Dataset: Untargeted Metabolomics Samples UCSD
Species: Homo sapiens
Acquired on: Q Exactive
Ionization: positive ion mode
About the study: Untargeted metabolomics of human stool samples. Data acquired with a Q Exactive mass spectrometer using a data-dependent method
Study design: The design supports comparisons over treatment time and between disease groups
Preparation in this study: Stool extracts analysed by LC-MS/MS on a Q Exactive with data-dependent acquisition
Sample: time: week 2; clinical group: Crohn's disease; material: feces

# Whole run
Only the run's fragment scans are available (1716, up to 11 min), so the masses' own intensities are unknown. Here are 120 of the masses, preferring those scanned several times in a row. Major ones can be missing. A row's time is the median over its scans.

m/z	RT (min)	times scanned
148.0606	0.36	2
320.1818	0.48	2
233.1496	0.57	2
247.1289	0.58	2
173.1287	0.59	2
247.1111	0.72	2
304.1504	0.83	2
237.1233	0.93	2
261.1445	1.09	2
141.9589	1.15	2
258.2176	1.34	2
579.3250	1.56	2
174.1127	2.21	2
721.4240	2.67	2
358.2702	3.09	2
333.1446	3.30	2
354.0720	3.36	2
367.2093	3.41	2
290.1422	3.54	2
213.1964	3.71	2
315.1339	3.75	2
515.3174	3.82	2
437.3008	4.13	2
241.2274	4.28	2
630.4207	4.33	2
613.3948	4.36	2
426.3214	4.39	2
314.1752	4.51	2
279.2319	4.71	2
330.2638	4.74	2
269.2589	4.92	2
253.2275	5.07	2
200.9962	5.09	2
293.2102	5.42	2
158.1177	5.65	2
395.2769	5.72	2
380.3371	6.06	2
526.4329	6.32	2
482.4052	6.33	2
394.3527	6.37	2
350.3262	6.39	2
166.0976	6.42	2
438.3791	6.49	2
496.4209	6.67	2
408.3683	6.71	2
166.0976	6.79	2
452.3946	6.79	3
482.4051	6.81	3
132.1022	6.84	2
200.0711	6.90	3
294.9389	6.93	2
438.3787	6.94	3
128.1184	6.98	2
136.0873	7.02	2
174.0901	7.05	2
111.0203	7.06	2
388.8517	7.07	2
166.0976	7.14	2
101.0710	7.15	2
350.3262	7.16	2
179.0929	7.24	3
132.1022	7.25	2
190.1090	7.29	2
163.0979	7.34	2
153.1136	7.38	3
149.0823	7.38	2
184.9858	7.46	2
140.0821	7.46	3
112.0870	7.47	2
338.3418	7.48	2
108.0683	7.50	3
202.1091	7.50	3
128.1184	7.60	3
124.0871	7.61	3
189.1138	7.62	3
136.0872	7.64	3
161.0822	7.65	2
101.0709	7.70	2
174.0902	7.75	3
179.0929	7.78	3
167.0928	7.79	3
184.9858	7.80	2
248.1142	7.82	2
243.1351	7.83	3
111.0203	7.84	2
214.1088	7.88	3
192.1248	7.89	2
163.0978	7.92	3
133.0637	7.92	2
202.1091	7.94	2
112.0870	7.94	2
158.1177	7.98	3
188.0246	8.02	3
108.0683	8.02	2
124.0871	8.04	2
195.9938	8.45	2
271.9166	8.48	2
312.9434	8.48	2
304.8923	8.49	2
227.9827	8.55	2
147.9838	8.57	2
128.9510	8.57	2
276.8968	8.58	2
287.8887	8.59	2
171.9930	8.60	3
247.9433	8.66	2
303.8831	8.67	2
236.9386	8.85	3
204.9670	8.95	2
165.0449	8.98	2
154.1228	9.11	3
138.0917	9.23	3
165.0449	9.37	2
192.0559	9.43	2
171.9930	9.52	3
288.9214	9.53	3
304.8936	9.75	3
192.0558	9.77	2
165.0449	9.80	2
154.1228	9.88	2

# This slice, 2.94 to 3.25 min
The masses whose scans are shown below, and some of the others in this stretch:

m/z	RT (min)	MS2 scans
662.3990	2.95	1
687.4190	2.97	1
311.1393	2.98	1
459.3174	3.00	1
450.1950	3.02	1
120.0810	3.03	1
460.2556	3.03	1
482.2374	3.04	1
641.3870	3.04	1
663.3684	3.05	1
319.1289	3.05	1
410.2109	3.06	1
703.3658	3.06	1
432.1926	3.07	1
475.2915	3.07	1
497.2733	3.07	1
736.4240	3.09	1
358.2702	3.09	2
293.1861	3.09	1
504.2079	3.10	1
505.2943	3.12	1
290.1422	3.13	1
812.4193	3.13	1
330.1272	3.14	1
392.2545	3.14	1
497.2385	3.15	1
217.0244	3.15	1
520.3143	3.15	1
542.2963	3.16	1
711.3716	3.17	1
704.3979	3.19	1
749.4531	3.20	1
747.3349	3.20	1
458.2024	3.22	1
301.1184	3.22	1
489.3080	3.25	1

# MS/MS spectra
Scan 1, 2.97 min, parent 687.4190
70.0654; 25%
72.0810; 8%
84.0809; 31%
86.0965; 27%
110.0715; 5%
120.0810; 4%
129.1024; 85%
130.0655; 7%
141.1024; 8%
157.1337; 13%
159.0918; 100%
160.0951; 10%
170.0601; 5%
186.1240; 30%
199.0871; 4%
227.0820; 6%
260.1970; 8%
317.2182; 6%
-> Ion C34H55N8O7+, likely [M+H]+ of C34H54N8O7; structure open. Confidence 0.94. Class: Polypeptides.
Annotated peaks:
- 70.0654 = C4H8N+
- 72.0810 = C4H10N+
- 84.0809 = C5H10N+
- 86.0965 = C5H12N+
- 110.0715 = C5H8N3+
- 120.0810 = C8H10N+
- 129.1024 = C6H13N2O+
- 130.0655 = C9H8N+
- 141.1024 = C7H13N2O+
- 157.1337 = C8H17N2O+
- 159.0918 = C10H11N2+
- 170.0601 = C11H8NO+
- 186.1240 = C8H16N3O2+
- 199.0871 = C12H11N2O+
- 227.0820 = C13H11N2O2+
- 260.1970 = C12H26N3O3+
- 317.2182 = C14H29N4O4+

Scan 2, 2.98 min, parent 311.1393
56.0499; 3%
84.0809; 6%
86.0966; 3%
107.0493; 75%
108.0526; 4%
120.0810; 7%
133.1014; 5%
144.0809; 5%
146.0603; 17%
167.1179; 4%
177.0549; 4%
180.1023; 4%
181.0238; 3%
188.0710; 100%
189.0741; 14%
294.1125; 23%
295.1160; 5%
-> Ion C18H19N2O3+, likely [M+H]+ of C18H18N2O3; structure open. Confidence 0.97.
Candidates for C18H18N2O3 [M+H]+, with the chance of each:
- 14% O=C(O)C(Cc1c[nH]c2ccccc12)NCc1ccc(O)cc1
- 86% none of these
Annotated peaks:
- 84.0809 = C5H10N+
- 107.0493 = C7H7O+
- 120.0810 = C8H10N+
- 133.1014 = C10H13+
- 144.0809 = C10H10N+
- 146.0603 = C9H8NO+
- 177.0549 = C10H9O3+
- 188.0710 = C11H10NO2+
- 294.1125 = C18H16NO3+ loss of NH3

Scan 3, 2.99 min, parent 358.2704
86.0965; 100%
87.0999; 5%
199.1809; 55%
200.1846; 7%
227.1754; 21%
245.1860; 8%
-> Ion C18H36N3O4+, likely [M+H]+ of C18H35N3O4; structure open. Confidence 0.99.
Candidates for C18H35N3O4 [M+H]+, with the chance of each:
- 15% Leu-leu-leu, CC(C)CC(N)C(=O)NC(CC(C)C)C(=O)NC(CC(C)C)C(=O)O
- 4% Ile-Ile-Ile, CCC(C)C(N)C(=O)NC(C(=O)NC(C(=O)O)C(C)CC)C(C)CC
- 81% none of these
Annotated peaks:
- 86.0965 = C5H12N+
- 199.1809 = C11H23N2O+
- 227.1754 = C12H23N2O2+
- 245.1860 = C12H25N2O3+

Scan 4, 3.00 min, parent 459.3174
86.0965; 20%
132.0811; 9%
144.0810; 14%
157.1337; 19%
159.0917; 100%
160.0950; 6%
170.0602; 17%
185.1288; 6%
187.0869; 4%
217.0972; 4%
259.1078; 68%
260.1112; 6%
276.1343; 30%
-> Tentative composition C22H43N4O6+. This ion alone may not settle the call. Confidence 0.68.
Annotated peaks:
- 86.0965 = C5H12N+
- 132.0811 = C9H10N+
- 144.0810 = C10H10N+
- 157.1337 = C8H17N2O+
- 159.0917 = C10H11N2+
- 170.0602 = C11H8NO+
- 185.1288 = C9H17N2O2+
- 187.0869 = C11H11N2O+
- 217.0972 = C12H13N2O2+

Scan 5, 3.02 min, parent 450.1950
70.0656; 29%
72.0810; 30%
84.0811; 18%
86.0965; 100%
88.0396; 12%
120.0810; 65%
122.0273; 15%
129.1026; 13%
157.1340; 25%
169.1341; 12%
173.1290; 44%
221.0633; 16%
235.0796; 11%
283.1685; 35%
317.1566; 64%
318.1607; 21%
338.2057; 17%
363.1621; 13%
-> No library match. No confident formula. By mass alone: 173.1290 C8H17N2O2+, 169.1341 C9H17N2O+, 157.1340 C8H17N2O+, 129.1026 C6H13N2O+, 120.0810 C8H10N+, 88.0396 C3H6NO2+, 86.0965 C5H12N+, 84.0811 C5H10N+, 72.0810 C4H10N+, 70.0656 C4H8N+. Commonly read as 120.0810 (phenylalanine immonium), 86.0965 (leucine or isoleucine immonium), 84.0811 (lysine or pipecolate immonium), though other structures fit.

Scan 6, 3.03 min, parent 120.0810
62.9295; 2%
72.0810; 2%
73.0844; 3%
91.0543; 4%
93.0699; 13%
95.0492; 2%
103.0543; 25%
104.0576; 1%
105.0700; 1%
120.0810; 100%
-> The ion is C8H10N+. May be an in-source fragment. Confidence 1.00.
Annotated peaks:
- 91.0543 = C7H7+ loss of CH3N
- 93.0699 = C7H9+ loss of HCN
- 103.0543 = C8H7+ loss of NH3
- 120.0810 = precursor

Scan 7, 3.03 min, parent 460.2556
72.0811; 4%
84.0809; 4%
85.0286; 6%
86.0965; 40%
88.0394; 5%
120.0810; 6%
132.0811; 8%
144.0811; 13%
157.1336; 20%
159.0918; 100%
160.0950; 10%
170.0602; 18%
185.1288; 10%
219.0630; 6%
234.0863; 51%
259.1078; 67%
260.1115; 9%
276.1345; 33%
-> Ion C23H34N5O5+, likely [M+H]+ of C23H33N5O5; structure open. Confidence 0.97. Class: Polypeptides.
Candidates for C23H33N5O5 [M+H]+, with the chance of each:
- 5% CCC(C)C(NC(=O)C(C)N)C(=O)NC(Cc1c[nH]c2ccccc12)C(=O)NC(C)C(=O)O (in silico)
- 5% CC(C)CC(NC(=O)C(C)N)C(=O)NC(Cc1c[nH]c2ccccc12)C(=O)NC(C)C(=O)O (in silico)
- 90% none of these
Annotated peaks:
- 72.0811 = C4H10N+
- 84.0809 = C5H10N+
- 85.0286 = C4H5O2+
- 86.0965 = C5H12N+
- 88.0394 = C3H6NO2+
- 120.0810 = C8H10N+
- 132.0811 = C9H10N+
- 144.0811 = C10H10N+
- 157.1336 = C8H17N2O+
- 159.0918 = C10H11N2+
- 170.0602 = C11H8NO+
- 185.1288 = C9H17N2O2+
- 259.1078 = C14H15N2O3+
- 276.1345 = C14H18N3O3+

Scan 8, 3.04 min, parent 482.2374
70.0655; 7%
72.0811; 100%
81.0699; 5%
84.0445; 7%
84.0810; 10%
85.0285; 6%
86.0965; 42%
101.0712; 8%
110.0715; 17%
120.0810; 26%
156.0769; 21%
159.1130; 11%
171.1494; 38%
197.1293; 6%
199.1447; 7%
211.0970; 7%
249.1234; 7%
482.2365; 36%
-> Appears at about the same time as scan 7, and together they fit one molecule, C23H33N5O5, as [M+H]+ there and [M+Na]+ here. So this ion is probably C23H33N5NaO5+.
Annotated peaks:
- 70.0655 = C4H8N+
- 72.0811 = C4H10N+
- 81.0699 = C6H9+
- 84.0445 = C4H6NO+
- 84.0810 = C5H10N+
- 85.0285 = C4H5O2+
- 86.0965 = C5H12N+
- 101.0712 = C4H9N2O+
- 110.0715 = C5H8N3+
- 120.0810 = C8H10N+
- 156.0769 = C6H10N3O2+
- 159.1130 = C7H15N2O2+
- 171.1494 = C9H19N2O+
- 199.1447 = C10H19N2O2+
- 211.0970 = C11H15O4+
- 249.1234 = C13H17N2O3+
- 482.2365 = precursor

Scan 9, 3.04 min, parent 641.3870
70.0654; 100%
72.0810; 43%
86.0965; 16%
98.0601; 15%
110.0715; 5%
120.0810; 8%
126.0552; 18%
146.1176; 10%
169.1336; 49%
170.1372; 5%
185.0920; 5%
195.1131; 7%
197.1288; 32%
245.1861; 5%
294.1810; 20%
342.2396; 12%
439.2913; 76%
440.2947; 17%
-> Ion C30H53N6O9+, likely [M+H]+ of C30H52N6O9; structure open. Confidence 0.80. Class: Polypeptides.
Annotated peaks:
- 70.0654 = C4H8N+
- 72.0810 = C4H10N+
- 86.0965 = C5H12N+
- 98.0601 = C5H8NO+
- 110.0715 = C5H8N3+
- 120.0810 = C8H10N+
- 126.0552 = C6H8NO2+
- 146.1176 = C7H16NO2+
- 169.1336 = C9H17N2O+
- 185.0920 = C8H13N2O3+
- 195.1131 = C10H15N2O2+
- 197.1288 = C10H17N2O2+
- 245.1861 = C12H25N2O3+
- 294.1810 = C15H24N3O3+
- 342.2396 = C17H32N3O4+

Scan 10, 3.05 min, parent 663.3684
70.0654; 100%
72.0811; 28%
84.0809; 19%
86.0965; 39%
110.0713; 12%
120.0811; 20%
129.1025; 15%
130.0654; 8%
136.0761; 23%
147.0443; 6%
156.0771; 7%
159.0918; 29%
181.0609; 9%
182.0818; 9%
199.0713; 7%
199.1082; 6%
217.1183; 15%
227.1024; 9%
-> Appears at about the same time as scan 9, and together they fit one molecule, C30H52N6O9, as [M+H]+ there and [M+Na]+ here. That would make the ion C30H52N6NaO9+.
Annotated peaks:
- 70.0654 = C4H8N+
- 72.0811 = C4H10N+
- 84.0809 = C5H10N+
- 86.0965 = C5H12N+
- 110.0713 = C5H8N3+
- 120.0811 = C8H10N+
- 129.1025 = C6H13N2O+
- 130.0654 = C9H8N+
- 136.0761 = C8H10NO+
- 147.0443 = C9H7O2+
- 156.0771 = C6H10N3O2+
- 159.0918 = C10H11N2+
- 181.0609 = C8H9N2O3+
- 182.0818 = C9H12NO3+
- 199.1082 = C9H15N2O3+

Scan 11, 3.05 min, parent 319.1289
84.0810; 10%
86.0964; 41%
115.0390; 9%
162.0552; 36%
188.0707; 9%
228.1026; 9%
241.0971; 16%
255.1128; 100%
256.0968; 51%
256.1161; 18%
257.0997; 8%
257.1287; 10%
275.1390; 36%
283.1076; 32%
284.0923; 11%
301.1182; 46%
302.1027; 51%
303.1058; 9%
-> Ion C16H19N2O5+, likely [M+H]+ of C16H18N2O5; structure open. Confidence 0.85.
Candidates for C16H18N2O5 [M+H]+, with the chance of each:
- 16% C=CC1=C(C)C(=O)NC1=CC1(O)NC(=O)C(CCC(=O)O)=C1C
- 15% C=CC1=C(C)C(=O)NC1(O)C=C1NC(=O)C(CCC(=O)O)=C1C
- 12% C=CC1=C(C)C(O)(C=C2NC(=O)C(CCC(=O)O)=C2C)NC1=O
- 12% C=CC1=C(C)C(=CC2(O)NC(=O)C(CCC(=O)O)=C2C)NC1=O
- 45% none of these
Annotated peaks:
- 84.0810 = C5H10N+
- 86.0964 = C5H12N+
- 115.0390 = C5H7O3+
- 162.0552 = C9H8NO2+
- 188.0707 = C11H10NO2+
- 228.1026 = C14H14NO2+ loss of C2H5NO3
- 241.0971 = C14H13N2O2+ loss of C2H6O3
- 255.1128 = C15H15N2O2+ loss of CH2O2 + H2O
- 256.0968 = C15H14NO3+ loss of CH5NO2
- 257.1287 = C15H17N2O2+ loss of CH2O3
- 275.1390 = C15H19N2O3+ loss of CO2
- 283.1076 = C16H15N2O3+ loss of 2 H2O
- 284.0923 = C16H14NO4+ loss of H2O + NH3
- 301.1182 = C16H17N2O4+ loss of H2O
- 302.1027 = C16H16NO5+ loss of NH3

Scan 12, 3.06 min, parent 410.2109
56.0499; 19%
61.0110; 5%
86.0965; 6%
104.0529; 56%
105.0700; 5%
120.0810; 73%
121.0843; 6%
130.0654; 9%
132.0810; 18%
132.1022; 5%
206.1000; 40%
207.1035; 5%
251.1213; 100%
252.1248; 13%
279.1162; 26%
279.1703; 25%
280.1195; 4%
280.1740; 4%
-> [M+H]+ of C20H31N3O4S; a weak lead is Met-Phe-Leu, CSCCC(N)C(=O)NC(Cc1ccccc1)C(=O)NC(CC(C)C)C(=O)O or something close to it. Confidence 0.55. Class: Polypeptides.
Annotated peaks:
- 56.0499 = C3H6N+
- 61.0110 = C2H5S+
- 86.0965 = C5H12N+
- 104.0529 = C4H10NS+
- 105.0700 = C8H9+
- 120.0810 = C8H10N+
- 130.0654 = C9H8N+
- 132.0810 = C9H10N+
- 132.1022 = C6H14NO2+
- 206.1000 = C12H16NS+
- 251.1213 = C13H19N2OS+
- 279.1162 = C14H19N2O2S+
- 279.1703 = C15H23N2O3+

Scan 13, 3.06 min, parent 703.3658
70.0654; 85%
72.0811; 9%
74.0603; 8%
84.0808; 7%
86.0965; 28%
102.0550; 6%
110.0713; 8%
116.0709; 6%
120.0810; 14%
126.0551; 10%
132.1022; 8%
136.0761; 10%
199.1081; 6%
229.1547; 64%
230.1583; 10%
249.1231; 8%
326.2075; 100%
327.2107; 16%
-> Tentative composition C34H51N6O10+. Confidence 0.53.
Annotated peaks:
- 70.0654 = C4H8N+
- 72.0811 = C4H10N+
- 74.0603 = C3H8NO+
- 84.0808 = C5H10N+
- 86.0965 = C5H12N+
- 102.0550 = C4H8NO2+
- 110.0713 = C5H8N3+
- 116.0709 = C5H10NO2+
- 120.0810 = C8H10N+
- 126.0551 = C6H8NO2+
- 132.1022 = C6H14NO2+
- 136.0761 = C8H10NO+
- 199.1081 = C9H15N2O3+
- 229.1547 = C11H21N2O3+
- 249.1231 = C13H17N2O3+
- 326.2075 = C16H28N3O4+

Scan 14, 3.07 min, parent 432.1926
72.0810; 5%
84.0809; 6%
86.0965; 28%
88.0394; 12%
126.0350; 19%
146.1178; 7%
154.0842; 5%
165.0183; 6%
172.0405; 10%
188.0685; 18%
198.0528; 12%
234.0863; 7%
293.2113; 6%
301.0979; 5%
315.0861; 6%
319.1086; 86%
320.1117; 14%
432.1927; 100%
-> Appears at about the same time as scan 12, and the two masses fit one molecule, C20H31N3O4S, as [M+H]+ there and [M+Na]+ here. Without that clue: [M+Na]+ of C20H31N3O4S; a weak lead is Met-Leu-Phe acetate salt, CSCCC(N)C(=O)NC(CC(C)C)C(=O)NC(Cc1ccccc1)C(=O)O or something close to it. Confidence 0.52. Class: Polypeptides. This ion alone may not settle the call.
Annotated peaks:
- 72.0810 = C4H10N+
- 84.0809 = C5H10N+
- 86.0965 = C5H12N+
- 88.0394 = C3H6NO2+
- 126.0350 = C4H9NNaS+
- 146.1178 = C7H16NO2+
- 154.0842 = C6H13NNaO2+
- 165.0183 = C8H5O4+
- 172.0405 = C5H11NNaO2S+
- 188.0685 = C9H11NNaO2+
- 198.0528 = C10H9NNaO2+
- 293.2113 = C18H29O3+
- 301.0979 = C14H18N2NaO2S+
- 319.1086 = C14H20N2NaO3S+
- 432.1927 = precursor

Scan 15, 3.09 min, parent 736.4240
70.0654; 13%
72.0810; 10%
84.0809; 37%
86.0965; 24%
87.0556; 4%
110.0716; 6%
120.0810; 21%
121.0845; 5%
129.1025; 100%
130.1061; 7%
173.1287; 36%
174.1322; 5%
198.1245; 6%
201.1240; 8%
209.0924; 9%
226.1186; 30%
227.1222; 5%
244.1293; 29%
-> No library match. No confident formula. By mass alone: 173.1287 C8H17N2O2+, 129.1025 C6H13N2O+, 120.0810 C8H10N+, 110.0716 C5H8N3+, 86.0965 C5H12N+, 84.0809 C5H10N+, 72.0810 C4H10N+, 70.0654 C4H8N+. Commonly read as 120.0810 (phenylalanine immonium), 86.0965 (leucine or isoleucine immonium), 84.0809 (lysine or pipecolate immonium), though other structures fit.

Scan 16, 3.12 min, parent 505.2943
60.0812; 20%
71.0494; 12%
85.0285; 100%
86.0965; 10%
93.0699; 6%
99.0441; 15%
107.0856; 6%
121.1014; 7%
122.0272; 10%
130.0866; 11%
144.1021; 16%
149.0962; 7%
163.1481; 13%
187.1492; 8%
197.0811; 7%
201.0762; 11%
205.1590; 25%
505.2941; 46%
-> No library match. Ranked ion formulas (unconfirmed): C24H45N2O7S+, score 0.35. By mass alone: 163.1481 C12H19+, 149.0962 C10H13O+, 144.1021 C7H14NO2+, 130.0866 C6H12NO2+, 121.1014 C9H13+, 107.0856 C8H11+, 99.0441 C5H7O2+, 93.0699 C7H9+, 86.0965 C5H12N+, 85.0285 C4H5O2+, 71.0494 C4H7O+, 60.0812 C3H10N+. Commonly read as 85.0285 (the acylcarnitine marker), though other structures fit.

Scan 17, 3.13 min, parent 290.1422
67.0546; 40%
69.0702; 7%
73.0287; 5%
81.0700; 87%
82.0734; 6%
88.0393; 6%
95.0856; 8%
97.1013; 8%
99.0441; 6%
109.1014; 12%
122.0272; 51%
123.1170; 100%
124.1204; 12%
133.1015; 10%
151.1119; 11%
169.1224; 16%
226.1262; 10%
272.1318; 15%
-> Ion C13H24NO4S+, likely [M+H]+ of C13H23NO4S; structure open. Confidence 0.77. Class: Carboxylic acids and derivatives.
Annotated peaks:
- 67.0546 = C5H7+
- 69.0702 = C5H9+
- 73.0287 = C3H5O2+
- 81.0700 = C6H9+
- 88.0393 = C3H6NO2+
- 95.0856 = C7H11+
- 97.1013 = C7H13+
- 99.0441 = C5H7O2+
- 109.1014 = C8H13+
- 122.0272 = C3H8NO2S+
- 123.1170 = C9H15+
- 133.1015 = C10H13+
- 151.1119 = C10H15O+
- 169.1224 = C10H17O2+
- 226.1262 = C12H20NOS+ loss of CH2O2 + H2O
- 272.1318 = C13H22NO3S+ loss of H2O

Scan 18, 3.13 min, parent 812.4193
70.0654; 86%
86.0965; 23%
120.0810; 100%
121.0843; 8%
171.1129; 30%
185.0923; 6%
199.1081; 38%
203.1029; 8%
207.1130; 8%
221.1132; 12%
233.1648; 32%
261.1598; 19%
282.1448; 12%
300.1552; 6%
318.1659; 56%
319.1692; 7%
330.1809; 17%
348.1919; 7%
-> Ion C40H58N7O11+, likely [M+H]+ of C40H57N7O11; structure open. Confidence 0.89. Class: Polypeptides.
Annotated peaks:
- 70.0654 = C4H8N+
- 86.0965 = C5H12N+
- 120.0810 = C8H10N+
- 171.1129 = C8H15N2O2+
- 185.0923 = C8H13N2O3+
- 199.1081 = C9H15N2O3+
- 203.1029 = C8H15N2O4+
- 207.1130 = C11H15N2O2+
- 221.1132 = C8H17N2O5+
- 233.1648 = C14H21N2O+
- 261.1598 = C15H21N2O2+
- 282.1448 = C13H20N3O4+
- 300.1552 = C13H22N3O5+
- 318.1659 = C13H24N3O6+
- 330.1809 = C18H24N3O3+
- 348.1919 = C18H26N3O4+

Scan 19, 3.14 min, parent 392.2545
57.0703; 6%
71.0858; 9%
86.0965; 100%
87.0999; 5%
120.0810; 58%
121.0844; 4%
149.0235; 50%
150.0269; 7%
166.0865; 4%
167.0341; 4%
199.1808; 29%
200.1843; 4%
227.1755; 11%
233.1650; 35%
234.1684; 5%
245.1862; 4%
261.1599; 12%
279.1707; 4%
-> Ion C21H34N3O4+, likely [M+H]+ of C21H33N3O4; structure open. Confidence 0.97.
Candidates for C21H33N3O4 [M+H]+, with the chance of each:
- 9% Ile-Phe-Ile, CCC(C)C(N)C(=O)NC(Cc1ccccc1)C(=O)NC(C(=O)O)C(C)CC
- 7% Leu-Phe-Ile, CCC(C)C(NC(=O)C(Cc1ccccc1)NC(=O)C(N)CC(C)C)C(=O)O
- 5% Leu-Phe-Leu, CC(C)CC(N)C(=O)NC(Cc1ccccc1)C(=O)NC(CC(C)C)C(=O)O
- 3% Ile-Phe-Leu, CCC(C)C(N)C(=O)NC(Cc1ccccc1)C(=O)NC(CC(C)C)C(=O)O
- 76% none of these
Annotated peaks:
- 57.0703 = C4H9+
- 71.0858 = C5H11+
- 86.0965 = C5H12N+
- 120.0810 = C8H10N+
- 149.0235 = C8H5O3+
- 199.1808 = C11H23N2O+
- 227.1755 = C12H23N2O2+
- 233.1650 = C14H21N2O+
- 261.1599 = C15H21N2O2+
- 279.1707 = C15H23N2O3+

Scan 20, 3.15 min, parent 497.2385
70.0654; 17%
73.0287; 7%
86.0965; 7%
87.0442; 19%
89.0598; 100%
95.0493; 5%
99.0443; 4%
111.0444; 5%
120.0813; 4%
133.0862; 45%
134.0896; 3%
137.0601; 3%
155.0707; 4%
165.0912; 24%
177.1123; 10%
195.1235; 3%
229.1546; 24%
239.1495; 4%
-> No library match. No confident formula. By mass alone: 165.0912 C10H13O2+, 133.0862 C6H13O3+, 111.0444 C6H7O2+, 89.0598 C4H9O2+, 87.0442 C4H7O2+, 86.0965 C5H12N+, 73.0287 C3H5O2+, 70.0654 C4H8N+. Commonly read as 133.0862 (polyethylene glycol unit), 89.0598 (polyethylene glycol unit), 70.0654 (proline immonium), though other structures fit.

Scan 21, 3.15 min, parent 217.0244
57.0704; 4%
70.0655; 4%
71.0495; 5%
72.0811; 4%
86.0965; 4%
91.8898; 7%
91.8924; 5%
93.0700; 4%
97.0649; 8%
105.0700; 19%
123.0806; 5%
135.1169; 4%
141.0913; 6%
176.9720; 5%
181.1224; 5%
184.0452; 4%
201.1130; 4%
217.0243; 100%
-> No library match. No confident formula. By mass alone: 105.0700 C8H9+, 97.0649 C6H9O+, 93.0700 C7H9+.

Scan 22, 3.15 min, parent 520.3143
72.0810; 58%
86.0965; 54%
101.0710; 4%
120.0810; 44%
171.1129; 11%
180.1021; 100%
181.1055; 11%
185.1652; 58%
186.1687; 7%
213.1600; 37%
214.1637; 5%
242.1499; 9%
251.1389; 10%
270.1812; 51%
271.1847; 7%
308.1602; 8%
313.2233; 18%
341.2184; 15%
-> Ion C26H42N5O6+, likely [M+H]+ of C26H41N5O6; structure open. Confidence 0.86.
Annotated peaks:
- 72.0810 = C4H10N+
- 86.0965 = C5H12N+
- 101.0710 = C4H9N2O+
- 120.0810 = C8H10N+
- 171.1129 = C8H15N2O2+
- 180.1021 = C10H14NO2+
- 185.1652 = C10H21N2O+
- 213.1600 = C11H21N2O2+
- 242.1499 = C11H20N3O3+
- 251.1389 = C13H19N2O3+
- 270.1812 = C13H24N3O3+
- 308.1602 = C15H22N3O4+
- 313.2233 = C15H29N4O3+
- 341.2184 = C16H29N4O4+

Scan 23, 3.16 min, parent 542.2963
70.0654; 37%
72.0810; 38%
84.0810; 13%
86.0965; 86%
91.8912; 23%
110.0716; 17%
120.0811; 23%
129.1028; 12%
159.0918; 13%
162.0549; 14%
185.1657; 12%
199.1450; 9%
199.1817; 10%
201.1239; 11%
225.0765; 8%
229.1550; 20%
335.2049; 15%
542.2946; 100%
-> Elutes with scan 22, and together they fit one molecule, C26H41N5O6, as [M+H]+ there and [M+Na]+ here. Going by this scan only: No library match. No confident formula. By mass alone: 159.0918 C10H11N2+, 129.1028 C6H13N2O+, 120.0811 C8H10N+, 110.0716 C5H8N3+, 86.0965 C5H12N+, 84.0810 C5H10N+, 72.0810 C4H10N+, 70.0654 C4H8N+. Commonly read as 120.0811 (phenylalanine immonium), 110.0716 (histidine immonium), 86.0965 (leucine or isoleucine immonium), though other structures fit.

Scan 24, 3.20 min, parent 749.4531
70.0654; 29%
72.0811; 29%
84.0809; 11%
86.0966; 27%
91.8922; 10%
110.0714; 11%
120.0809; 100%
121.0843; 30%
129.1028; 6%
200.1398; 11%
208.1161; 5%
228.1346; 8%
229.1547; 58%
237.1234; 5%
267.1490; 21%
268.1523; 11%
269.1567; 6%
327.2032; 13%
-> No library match. No confident formula. By mass alone: 129.1028 C6H13N2O+, 120.0809 C8H10N+, 110.0714 C5H8N3+, 86.0966 C5H12N+, 84.0809 C5H10N+, 72.0811 C4H10N+, 70.0654 C4H8N+. Commonly read as 120.0809 (phenylalanine immonium), 86.0966 (leucine or isoleucine immonium), 70.0654 (proline immonium), though other structures fit.

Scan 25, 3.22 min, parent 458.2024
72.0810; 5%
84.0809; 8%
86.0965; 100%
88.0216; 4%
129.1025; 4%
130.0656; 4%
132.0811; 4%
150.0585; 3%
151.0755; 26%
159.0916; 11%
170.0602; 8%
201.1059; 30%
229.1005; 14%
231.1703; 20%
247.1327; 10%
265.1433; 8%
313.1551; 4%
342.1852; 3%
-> Tentative composition C21H32NO10+. This scan alone may not settle the call. Confidence 0.74.
Annotated peaks:
- 151.0755 = C9H11O2+
- 170.0602 = C11H8NO+
- 229.1005 = C18H13+
- 247.1327 = C15H19O3+
- 265.1433 = C15H21O4+

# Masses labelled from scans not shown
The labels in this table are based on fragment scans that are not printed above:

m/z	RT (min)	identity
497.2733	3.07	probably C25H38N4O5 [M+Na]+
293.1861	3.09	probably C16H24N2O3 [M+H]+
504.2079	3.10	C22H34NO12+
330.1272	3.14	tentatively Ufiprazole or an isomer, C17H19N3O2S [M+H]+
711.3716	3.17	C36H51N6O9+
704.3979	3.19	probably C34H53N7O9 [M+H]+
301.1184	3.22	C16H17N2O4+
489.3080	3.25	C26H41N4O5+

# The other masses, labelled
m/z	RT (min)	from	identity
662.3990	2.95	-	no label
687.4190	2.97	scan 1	probably C34H54N8O7 [M+H]+
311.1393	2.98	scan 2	probably C18H18N2O3 [M+H]+
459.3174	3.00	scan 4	tentatively C22H43N4O6+
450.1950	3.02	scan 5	no label
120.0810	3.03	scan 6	C8H10N+
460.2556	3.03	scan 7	probably C23H33N5O5 [M+H]+
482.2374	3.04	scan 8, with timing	probably [M+Na]+ of the molecule that gives 460.2556 (C23H33N5O5)
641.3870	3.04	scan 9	probably C30H52N6O9 [M+H]+
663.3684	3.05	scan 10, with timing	probably [M+Na]+ of the molecule that gives 641.3870 (C30H52N6O9)
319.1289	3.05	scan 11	probably C16H18N2O5 [M+H]+
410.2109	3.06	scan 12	tentatively Met-Phe-Leu or an isomer, C20H31N3O4S [M+H]+
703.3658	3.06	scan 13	tentatively C34H51N6O10+
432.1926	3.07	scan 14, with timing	tentatively Met-Leu-Phe acetate salt or an isomer, C20H31N3O4S [M+Na]+, though it may just be [M+Na]+ of the molecule that gives 410.2109 (tentatively Met-Phe-Leu or an isomer)
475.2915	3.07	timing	probably [M+H]+ of the molecule that gives 497.2733 (C25H38N4O5)
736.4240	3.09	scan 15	no label
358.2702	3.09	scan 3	probably C18H35N3O4 [M+H]+
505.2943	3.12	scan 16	no label
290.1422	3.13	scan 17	probably C13H23NO4S [M+H]+
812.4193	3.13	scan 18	probably C40H57N7O11 [M+H]+
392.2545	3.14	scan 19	probably C21H33N3O4 [M+H]+
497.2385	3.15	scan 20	no label
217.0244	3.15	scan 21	no label
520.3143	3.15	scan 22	probably C26H41N5O6 [M+H]+
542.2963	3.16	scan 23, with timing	probably [M+Na]+ of the molecule that gives 520.3143 (C26H41N5O6)
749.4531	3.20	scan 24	no label
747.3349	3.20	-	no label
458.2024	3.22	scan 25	tentatively C21H32NO10+

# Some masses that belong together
- At 3.03 min, 2 masses probably come from one molecule, C23H33N5O5: 460.2556 [M+H]+ and 482.2374 [M+Na]+.
- At 3.04 min, 2 masses probably come from one molecule, C30H52N6O9: 641.3870 [M+H]+ and 663.3684 [M+Na]+.
- At 3.07 min, 2 masses probably come from one molecule, C25H38N4O5: 497.2733 [M+Na]+ and 475.2915 [M+H]+.
- At 3.15 min, 2 masses probably come from one molecule, C26H41N5O6: 520.3143 [M+H]+ and 542.2963 [M+Na]+.